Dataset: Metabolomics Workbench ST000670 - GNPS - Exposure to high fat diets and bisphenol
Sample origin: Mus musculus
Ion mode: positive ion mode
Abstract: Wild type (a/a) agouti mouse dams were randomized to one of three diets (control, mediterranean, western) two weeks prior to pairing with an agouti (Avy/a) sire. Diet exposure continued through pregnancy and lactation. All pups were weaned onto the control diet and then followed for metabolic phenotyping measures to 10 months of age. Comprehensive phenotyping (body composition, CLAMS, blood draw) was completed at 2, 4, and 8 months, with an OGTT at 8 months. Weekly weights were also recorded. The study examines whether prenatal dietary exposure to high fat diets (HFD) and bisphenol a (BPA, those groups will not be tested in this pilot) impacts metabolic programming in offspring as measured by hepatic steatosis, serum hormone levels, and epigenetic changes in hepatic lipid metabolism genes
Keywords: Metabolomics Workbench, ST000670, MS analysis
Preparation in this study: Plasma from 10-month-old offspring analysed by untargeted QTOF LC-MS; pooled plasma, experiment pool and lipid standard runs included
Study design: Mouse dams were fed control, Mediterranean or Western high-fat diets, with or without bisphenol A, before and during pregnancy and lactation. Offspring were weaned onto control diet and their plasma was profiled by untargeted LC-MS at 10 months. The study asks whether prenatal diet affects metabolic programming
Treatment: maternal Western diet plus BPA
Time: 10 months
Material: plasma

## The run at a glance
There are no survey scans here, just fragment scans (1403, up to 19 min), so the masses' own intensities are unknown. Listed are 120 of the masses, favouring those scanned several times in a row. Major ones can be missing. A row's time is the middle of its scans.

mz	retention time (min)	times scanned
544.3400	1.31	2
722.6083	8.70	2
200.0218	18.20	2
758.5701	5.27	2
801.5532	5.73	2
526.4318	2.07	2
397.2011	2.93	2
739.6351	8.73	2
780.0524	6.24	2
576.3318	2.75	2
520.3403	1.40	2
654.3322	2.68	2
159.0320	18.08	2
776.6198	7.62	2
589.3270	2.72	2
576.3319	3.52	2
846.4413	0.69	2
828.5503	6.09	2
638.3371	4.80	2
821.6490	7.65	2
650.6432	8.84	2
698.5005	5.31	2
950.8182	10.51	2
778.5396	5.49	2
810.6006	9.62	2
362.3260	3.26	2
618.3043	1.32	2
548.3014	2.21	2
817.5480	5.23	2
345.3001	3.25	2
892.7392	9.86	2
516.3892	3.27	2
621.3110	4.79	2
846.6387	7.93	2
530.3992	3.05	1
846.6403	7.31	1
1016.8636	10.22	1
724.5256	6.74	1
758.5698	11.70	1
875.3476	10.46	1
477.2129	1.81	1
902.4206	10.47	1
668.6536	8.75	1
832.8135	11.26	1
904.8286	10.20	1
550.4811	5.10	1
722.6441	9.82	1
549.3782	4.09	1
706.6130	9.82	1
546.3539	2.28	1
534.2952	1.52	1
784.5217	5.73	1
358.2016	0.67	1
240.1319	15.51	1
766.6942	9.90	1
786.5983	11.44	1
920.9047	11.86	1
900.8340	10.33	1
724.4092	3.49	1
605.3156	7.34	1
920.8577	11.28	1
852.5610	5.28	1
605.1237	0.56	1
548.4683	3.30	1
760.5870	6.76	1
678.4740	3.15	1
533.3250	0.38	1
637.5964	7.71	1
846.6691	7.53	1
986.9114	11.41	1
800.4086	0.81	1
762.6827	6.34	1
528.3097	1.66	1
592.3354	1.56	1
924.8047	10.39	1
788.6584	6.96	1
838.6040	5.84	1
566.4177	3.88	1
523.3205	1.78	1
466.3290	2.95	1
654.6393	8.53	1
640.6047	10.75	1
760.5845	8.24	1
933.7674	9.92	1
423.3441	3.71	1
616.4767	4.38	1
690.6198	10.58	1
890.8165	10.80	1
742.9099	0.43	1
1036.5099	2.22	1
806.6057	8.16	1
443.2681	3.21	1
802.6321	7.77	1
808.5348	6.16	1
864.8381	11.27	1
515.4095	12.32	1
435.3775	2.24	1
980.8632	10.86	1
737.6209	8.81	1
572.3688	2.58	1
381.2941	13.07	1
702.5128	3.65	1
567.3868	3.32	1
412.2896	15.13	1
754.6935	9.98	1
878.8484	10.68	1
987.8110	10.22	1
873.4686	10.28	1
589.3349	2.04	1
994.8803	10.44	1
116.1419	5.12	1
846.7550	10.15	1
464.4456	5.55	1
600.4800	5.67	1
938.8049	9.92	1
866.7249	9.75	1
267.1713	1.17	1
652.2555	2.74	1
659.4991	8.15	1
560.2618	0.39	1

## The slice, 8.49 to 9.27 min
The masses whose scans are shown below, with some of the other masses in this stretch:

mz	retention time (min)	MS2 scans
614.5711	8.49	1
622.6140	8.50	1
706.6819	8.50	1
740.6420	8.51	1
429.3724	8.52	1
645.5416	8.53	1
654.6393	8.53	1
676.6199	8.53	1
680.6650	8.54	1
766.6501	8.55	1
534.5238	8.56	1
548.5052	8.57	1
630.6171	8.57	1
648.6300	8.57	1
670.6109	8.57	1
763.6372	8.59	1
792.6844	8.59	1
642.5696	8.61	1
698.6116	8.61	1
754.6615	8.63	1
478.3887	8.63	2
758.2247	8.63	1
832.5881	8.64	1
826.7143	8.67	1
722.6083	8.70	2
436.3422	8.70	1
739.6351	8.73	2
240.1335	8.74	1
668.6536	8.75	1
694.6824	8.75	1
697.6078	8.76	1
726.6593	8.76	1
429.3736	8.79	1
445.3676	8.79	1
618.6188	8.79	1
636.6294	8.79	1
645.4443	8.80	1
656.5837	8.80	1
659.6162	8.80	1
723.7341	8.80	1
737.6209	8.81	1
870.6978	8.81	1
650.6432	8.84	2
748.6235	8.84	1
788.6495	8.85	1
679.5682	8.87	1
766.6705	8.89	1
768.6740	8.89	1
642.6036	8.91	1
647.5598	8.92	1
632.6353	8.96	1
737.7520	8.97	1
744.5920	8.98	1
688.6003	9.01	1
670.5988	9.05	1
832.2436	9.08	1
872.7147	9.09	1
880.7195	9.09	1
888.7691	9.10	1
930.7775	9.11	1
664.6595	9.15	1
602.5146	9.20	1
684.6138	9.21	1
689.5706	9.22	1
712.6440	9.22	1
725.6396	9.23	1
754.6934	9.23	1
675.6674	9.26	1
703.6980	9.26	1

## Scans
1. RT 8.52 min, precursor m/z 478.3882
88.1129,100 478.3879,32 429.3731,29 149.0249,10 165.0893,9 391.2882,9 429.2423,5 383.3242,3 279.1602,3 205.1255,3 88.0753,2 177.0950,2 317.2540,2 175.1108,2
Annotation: Best ion formula, uncertain: C29H52NO4+. A better scan would help confirm this. Confidence 0.74.
Assigned peaks: 88.1129 C5H14N+; 478.3879 precursor

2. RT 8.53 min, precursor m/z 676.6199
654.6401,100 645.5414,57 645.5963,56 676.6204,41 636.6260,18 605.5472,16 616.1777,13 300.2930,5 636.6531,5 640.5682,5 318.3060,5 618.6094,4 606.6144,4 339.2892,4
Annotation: Likely inorganic or metal-containing ion. Confidence 0.80.

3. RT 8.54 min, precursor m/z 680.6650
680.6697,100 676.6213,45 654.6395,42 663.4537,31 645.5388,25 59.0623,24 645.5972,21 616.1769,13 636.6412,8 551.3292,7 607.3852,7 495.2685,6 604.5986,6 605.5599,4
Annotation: Likely inorganic or metal-containing ion. A better scan would help confirm this. Confidence 0.73.

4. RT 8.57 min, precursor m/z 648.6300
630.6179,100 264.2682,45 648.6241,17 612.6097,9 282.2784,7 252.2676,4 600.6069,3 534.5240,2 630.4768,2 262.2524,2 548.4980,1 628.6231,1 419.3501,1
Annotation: Cer 18:1;O2/24:1, C42H81NO3, [M+H]+; ceramide by its class-specific fragments.
Assigned peaks: 264.2682 C18H34N+; 282.2784 C18H36NO+; 612.6097 C42H78NO+ (loss of 2 H2O); 630.6179 C42H80NO2+ (loss of H2O); 648.6241 precursor

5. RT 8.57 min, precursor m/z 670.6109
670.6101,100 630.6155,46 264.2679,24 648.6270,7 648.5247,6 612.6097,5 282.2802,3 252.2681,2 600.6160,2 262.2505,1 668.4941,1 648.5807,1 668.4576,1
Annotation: Appears at about the same time as scan 4, and together they fit one molecule, C42H81NO3, as [M+H]+ there and [M+Na]+ here. A weak lead: Cer 42:2;O2, C42H81NO3, [M+Na]+. Confidence 0.56.
Assigned peaks: 282.2802 C18H36NO+; 670.6101 precursor

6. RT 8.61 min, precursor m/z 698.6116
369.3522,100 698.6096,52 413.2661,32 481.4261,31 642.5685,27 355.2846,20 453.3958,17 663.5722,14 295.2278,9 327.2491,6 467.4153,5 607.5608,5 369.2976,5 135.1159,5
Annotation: A weak lead: CE 18:2;O2, C45H76O4, [M+NH4]+. Confidence 0.58.
Assigned peaks: 135.1159 C10H15+; 295.2278 C18H31O3+; 355.2846 C21H39O4+; 369.2976 C22H41O4+; 369.3522 C27H45+; 453.3958 C28H53O4+; 481.4261 C30H57O4+; 663.5722 C45H75O3+ (loss of H2O + NH3); 698.6096 precursor

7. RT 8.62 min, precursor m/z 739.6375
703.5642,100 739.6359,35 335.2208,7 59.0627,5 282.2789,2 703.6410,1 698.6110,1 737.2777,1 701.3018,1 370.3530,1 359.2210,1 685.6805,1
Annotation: Best ion formula, uncertain: C47H83N2O4+. Another ion of the same compound would help confirm this. Much of the strong signal is not assigned to this ion.

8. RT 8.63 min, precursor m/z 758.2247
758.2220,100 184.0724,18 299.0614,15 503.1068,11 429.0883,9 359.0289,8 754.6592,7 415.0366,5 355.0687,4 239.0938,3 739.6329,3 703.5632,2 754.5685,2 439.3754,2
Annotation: Likely siloxane background ion. Confidence 0.95.

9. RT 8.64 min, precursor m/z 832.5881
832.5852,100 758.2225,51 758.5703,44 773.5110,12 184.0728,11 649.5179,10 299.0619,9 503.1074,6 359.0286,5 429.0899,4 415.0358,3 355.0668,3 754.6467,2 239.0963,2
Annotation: Best ion formula, uncertain: C48H83NO8P+. A better scan would help confirm this.

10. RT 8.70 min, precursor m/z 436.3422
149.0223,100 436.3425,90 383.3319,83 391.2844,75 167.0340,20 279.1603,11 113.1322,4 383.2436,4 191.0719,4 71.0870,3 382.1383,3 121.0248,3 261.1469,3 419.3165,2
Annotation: Best ion formula, uncertain: C26H46NO4+. Confidence 0.51.
Assigned peaks: 113.1322 C8H17+; 149.0223 C8H5O3+; 167.0340 C8H7O4+; 279.1603 C16H23O4+ (loss of C10H23N); 391.2844 C24H39O4+ (loss of C2H7N); 436.3425 precursor

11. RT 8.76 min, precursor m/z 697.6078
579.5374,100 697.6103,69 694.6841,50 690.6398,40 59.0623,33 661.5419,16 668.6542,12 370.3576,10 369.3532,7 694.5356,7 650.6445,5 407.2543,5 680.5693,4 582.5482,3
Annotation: Likely inorganic or metal-containing ion. Confidence 0.80.

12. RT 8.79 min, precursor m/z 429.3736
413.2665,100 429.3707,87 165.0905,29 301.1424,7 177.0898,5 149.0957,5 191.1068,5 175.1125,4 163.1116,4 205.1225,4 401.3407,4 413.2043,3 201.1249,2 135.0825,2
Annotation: Ion formula C29H49O2+; adduct and structure open. A better scan would help confirm this.

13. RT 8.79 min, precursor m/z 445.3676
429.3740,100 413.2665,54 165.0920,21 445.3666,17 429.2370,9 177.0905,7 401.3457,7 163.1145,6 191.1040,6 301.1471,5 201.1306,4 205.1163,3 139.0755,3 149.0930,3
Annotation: Best ion formula, uncertain: C29H49O3+. A better scan would help confirm this.

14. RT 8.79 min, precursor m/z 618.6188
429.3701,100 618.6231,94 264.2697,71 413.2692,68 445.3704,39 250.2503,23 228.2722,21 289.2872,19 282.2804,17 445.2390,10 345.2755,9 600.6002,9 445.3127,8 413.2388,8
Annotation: Best ion formula, uncertain: C41H80NO2+. Much of the strong signal is not assigned to this ion.

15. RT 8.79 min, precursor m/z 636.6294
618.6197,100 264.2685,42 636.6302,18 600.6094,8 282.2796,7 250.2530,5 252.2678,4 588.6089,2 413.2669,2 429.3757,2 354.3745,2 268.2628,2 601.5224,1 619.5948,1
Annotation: [M+H]+ of Cer 18:1;O2/23:0, C41H81NO3 (rule-based lipid annotation). Double-bond positions are not determined.
Assigned peaks: 250.2530 C17H32N+; 252.2678 C17H34N+; 264.2685 C18H34N+; 282.2796 C18H36NO+; 600.6094 C41H78NO+ (loss of 2 H2O); 618.6197 C41H80NO2+ (loss of H2O); 636.6302 precursor

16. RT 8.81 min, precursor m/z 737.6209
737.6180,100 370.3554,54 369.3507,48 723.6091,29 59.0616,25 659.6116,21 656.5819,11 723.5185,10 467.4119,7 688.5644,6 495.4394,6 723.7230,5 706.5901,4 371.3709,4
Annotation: Best ion formula, uncertain: C47H81N2O4+. Another ion of the same compound would help confirm this. Confidence 0.66.
Assigned peaks: 59.0616 C2H7N2+; 467.4119 C29H55O4+; 495.4394 C31H59O4+; 656.5819 C46H74NO+; 688.5644 C46H74NO3+; 723.6091 C46H79N2O4+ (loss of CH2); 737.6180 precursor

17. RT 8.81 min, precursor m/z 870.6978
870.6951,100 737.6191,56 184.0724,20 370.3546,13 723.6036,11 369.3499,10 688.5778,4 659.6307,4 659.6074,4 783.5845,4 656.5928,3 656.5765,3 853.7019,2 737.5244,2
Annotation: A weak lead: PC 42:2, C50H97NO8P, [M]+. Confidence 0.56.
Assigned peaks: 184.0724 C5H15NO4P+; 369.3499 C27H45+; 656.5765 C39H79NO4P+; 659.6074 C40H84O4P+; 723.6036 C44H84O5P+ (loss of C6H13NO3); 737.6191 C45H86O5P+ (loss of C5H11NO3); 870.6951 precursor

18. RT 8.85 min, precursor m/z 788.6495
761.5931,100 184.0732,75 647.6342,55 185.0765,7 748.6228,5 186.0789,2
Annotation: Ion formula C45H91NO7P+; adduct and structure open. Confidence 0.96.
Assigned peaks: 184.0732 C5H15NO4P+; 647.6342 C43H83O3+ (loss of C2H8NO4P); 748.6228 C42H87NO7P+ (loss of C3H4)

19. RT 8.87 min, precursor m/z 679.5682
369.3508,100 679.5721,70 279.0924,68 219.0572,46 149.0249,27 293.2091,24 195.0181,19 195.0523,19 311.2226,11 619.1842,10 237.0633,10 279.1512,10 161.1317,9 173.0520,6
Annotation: Best ion formula, uncertain: C45H75O4+. A better scan would help confirm this.

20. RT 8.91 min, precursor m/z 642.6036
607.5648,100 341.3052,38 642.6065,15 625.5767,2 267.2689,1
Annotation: Best ion formula, uncertain: C39H80NO5+.
Assigned peaks: 341.3052 C21H41O3+; 607.5648 C39H75O4+ (loss of H2O + NH3); 642.6065 precursor

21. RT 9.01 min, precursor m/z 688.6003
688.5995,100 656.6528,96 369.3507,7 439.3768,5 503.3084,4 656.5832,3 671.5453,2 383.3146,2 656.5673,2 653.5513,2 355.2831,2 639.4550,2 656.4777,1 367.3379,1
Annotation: Ion formula C42H83KNO3+; adduct and structure open. Another ion of the same compound would help confirm this.

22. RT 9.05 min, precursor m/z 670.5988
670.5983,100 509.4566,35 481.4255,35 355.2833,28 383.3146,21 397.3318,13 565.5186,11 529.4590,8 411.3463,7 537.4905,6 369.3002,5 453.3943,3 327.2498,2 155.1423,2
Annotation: Lipid: TG 37:0 (C40H76O6, [M+NH4]+). Only the total of carbons and double bonds is known.
Assigned peaks: 155.1423 C10H19O+; 355.2833 C21H39O4+; 369.3002 C22H41O4+; 383.3146 C23H43O4+; 397.3318 C24H45O4+; 411.3463 C25H47O4+; 453.3943 C28H53O4+; 481.4255 C30H57O4+ (loss of C10H23NO2); 509.4566 C32H61O4+ (loss of C8H19NO2); 537.4905 C34H65O4+ (loss of C6H15NO2); 565.5186 C36H69O4+ (loss of C4H11NO2); 670.5983 precursor

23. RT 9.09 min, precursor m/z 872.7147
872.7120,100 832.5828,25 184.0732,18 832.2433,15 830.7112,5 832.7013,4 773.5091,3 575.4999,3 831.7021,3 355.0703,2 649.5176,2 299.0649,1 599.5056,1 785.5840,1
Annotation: Fragments are those of a phosphatidylcholine. Mass fits PC 42:1, C50H98NO8P, as [M+H]+.
Assigned peaks: 184.0732 C5H15NO4P+; 575.4999 C37H67O4+; 649.5176 C36H74O7P+; 872.7120 precursor

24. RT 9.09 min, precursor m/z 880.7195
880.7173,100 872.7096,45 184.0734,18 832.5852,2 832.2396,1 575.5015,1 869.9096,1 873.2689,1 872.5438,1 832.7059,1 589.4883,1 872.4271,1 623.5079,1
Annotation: Best ion formula, uncertain: C52H99NO7P+.

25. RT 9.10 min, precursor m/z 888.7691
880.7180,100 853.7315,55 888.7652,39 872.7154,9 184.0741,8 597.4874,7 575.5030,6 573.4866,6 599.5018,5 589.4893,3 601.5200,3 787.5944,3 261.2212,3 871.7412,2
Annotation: Ion formula C55H102NO7+; adduct and structure open. Much of the strong signal is not assigned to this ion.

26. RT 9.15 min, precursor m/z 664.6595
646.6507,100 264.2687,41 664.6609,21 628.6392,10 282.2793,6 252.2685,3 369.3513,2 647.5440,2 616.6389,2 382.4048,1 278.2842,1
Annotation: ceramide; Cer 18:1;O2/25:0; C43H85NO3; [M+H]+.
Assigned peaks: 264.2687 C18H34N+; 282.2793 C18H36NO+; 628.6392 C43H82NO+ (loss of 2 H2O); 646.6507 C43H84NO2+ (loss of H2O); 664.6609 precursor

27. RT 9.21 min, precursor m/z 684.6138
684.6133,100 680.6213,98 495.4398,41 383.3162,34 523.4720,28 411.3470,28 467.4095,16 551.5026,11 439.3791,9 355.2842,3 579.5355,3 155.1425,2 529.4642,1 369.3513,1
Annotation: Level 3: TG 38:0 | C41H78O6 | [M+NH4]+.
Assigned peaks: 383.3162 C23H43O4+; 411.3470 C25H47O4+; 439.3791 C27H51O4+; 467.4095 C29H55O4+; 495.4398 C31H59O4+ (loss of C10H23NO2); 523.4720 C33H63O4+ (loss of C8H19NO2); 551.5026 C35H67O4+ (loss of C6H15NO2); 684.6133 precursor

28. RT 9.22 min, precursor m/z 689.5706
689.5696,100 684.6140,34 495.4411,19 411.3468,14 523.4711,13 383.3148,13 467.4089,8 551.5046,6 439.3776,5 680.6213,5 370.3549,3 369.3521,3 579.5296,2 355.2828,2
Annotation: Elutes with scan 27, and together they fit one molecule, C41H78O6, as [M+NH4]+ there and [M+Na]+ here. So this ion is probably C41H78NaO6+.
Assigned peaks: 579.5296 C35H72NaO4+ (loss of C6H6O2); 689.5696 precursor

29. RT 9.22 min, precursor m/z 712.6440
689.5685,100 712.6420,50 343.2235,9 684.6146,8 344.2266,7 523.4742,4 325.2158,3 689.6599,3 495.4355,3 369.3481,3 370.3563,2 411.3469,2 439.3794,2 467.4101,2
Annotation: Best ion formula, uncertain: C43H86NO6+.

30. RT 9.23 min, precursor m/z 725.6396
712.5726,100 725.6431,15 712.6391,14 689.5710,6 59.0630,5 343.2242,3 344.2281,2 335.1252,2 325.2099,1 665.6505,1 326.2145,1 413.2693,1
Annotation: Best ion formula, uncertain: C43H85N2O6+. Another ion of the same compound would help confirm this. Much of the strong signal is not assigned to this ion.

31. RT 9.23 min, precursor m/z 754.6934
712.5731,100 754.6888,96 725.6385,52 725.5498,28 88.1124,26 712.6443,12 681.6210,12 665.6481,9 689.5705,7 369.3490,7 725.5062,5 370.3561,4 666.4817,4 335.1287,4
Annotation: Best ion formula, uncertain: C46H92NO6+. Much of the strong signal is not assigned to this ion.

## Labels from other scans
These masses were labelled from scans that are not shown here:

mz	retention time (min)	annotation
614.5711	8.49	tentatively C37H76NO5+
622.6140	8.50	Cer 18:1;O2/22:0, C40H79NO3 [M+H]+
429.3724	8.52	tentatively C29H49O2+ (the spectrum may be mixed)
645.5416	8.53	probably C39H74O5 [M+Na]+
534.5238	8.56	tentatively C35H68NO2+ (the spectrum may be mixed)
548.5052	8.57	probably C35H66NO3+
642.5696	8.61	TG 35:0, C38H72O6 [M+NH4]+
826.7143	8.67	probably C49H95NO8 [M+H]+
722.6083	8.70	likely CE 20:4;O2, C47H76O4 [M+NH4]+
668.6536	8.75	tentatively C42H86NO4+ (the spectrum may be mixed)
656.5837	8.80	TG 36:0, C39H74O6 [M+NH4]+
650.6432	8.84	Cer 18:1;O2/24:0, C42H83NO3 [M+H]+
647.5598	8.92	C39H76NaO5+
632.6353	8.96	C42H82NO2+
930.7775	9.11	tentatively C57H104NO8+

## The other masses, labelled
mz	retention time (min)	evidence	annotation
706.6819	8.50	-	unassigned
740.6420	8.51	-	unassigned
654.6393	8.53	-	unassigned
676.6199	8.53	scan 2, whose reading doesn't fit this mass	unassigned
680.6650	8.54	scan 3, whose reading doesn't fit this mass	unassigned
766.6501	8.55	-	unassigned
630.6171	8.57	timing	probably [M+H-H2O]+ of the molecule that gives 648.6300 (Cer 18:1;O2/24:1)
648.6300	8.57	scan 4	Cer 18:1;O2/24:1, C42H81NO3 [M+H]+
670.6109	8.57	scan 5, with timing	probably [M+Na]+ of the molecule that gives 648.6300 (Cer 18:1;O2/24:1)
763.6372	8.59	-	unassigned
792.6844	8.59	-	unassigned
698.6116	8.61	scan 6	tentatively CE 18:2;O2, C45H76O4 [M+NH4]+
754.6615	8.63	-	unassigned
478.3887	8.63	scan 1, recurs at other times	tentatively C29H52NO4+ (perhaps background, or a peak's tail)
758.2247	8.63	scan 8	probably a siloxane background ion
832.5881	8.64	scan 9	tentatively C48H83NO8P+
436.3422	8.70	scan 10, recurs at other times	tentatively C26H46NO4+ (perhaps background, or a peak's tail)
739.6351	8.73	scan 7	tentatively C47H83N2O4+ (the spectrum may be mixed)
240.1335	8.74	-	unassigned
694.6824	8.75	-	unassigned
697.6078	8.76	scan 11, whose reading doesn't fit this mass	unassigned
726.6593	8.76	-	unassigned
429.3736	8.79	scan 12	probably C29H49O2+
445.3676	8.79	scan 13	tentatively C29H49O3+
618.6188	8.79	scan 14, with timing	probably [M+H-H2O]+ of the molecule that gives 636.6294 (Cer 18:1;O2/23:0)
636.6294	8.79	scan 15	Cer 18:1;O2/23:0, C41H81NO3 [M+H]+
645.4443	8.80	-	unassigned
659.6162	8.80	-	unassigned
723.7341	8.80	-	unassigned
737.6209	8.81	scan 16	tentatively C47H81N2O4+
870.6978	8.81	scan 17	tentatively PC 42:2, C50H97NO8P [M]+
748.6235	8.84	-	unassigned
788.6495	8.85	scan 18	C45H91NO7P+
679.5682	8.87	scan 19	tentatively C45H75O4+
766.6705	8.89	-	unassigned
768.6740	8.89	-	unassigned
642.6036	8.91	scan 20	tentatively C39H80NO5+
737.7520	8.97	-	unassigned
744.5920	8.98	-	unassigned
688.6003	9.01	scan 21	probably C42H83KNO3+
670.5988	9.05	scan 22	TG 37:0, C40H76O6 [M+NH4]+
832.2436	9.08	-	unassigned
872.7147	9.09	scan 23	PC 42:1, C50H98NO8P [M+H]+
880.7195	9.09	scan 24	tentatively C52H99NO7P+
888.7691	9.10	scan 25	probably C55H102NO7+ (the spectrum may be mixed)
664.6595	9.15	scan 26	Cer 18:1;O2/25:0, C43H85NO3 [M+H]+
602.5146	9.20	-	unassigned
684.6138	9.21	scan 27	TG 38:0, C41H78O6 [M+NH4]+
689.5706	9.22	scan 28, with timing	probably [M+Na]+ of the molecule that gives 684.6138 (TG 38:0)
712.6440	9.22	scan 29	tentatively C43H86NO6+
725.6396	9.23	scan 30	tentatively C43H85N2O6+ (the spectrum may be mixed)
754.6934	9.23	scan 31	tentatively C46H92NO6+ (the spectrum may be mixed)
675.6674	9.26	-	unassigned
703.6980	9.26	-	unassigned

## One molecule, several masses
- At 8.57 min, 3 masses probably come from one molecule, Cer 18:1;O2/24:1 (C42H81NO3): 648.6300 [M+H]+, 670.6109 [M+Na]+ and 630.6171 [M+H-H2O]+.
- At 8.79 min, 2 masses probably come from one molecule, Cer 18:1;O2/23:0 (C41H81NO3): 636.6294 [M+H]+ and 618.6188 [M+H-H2O]+.
- At 9.21 min, 2 masses probably come from one molecule, TG 38:0 (C41H78O6): 684.6138 [M+NH4]+ and 689.5706 [M+Na]+.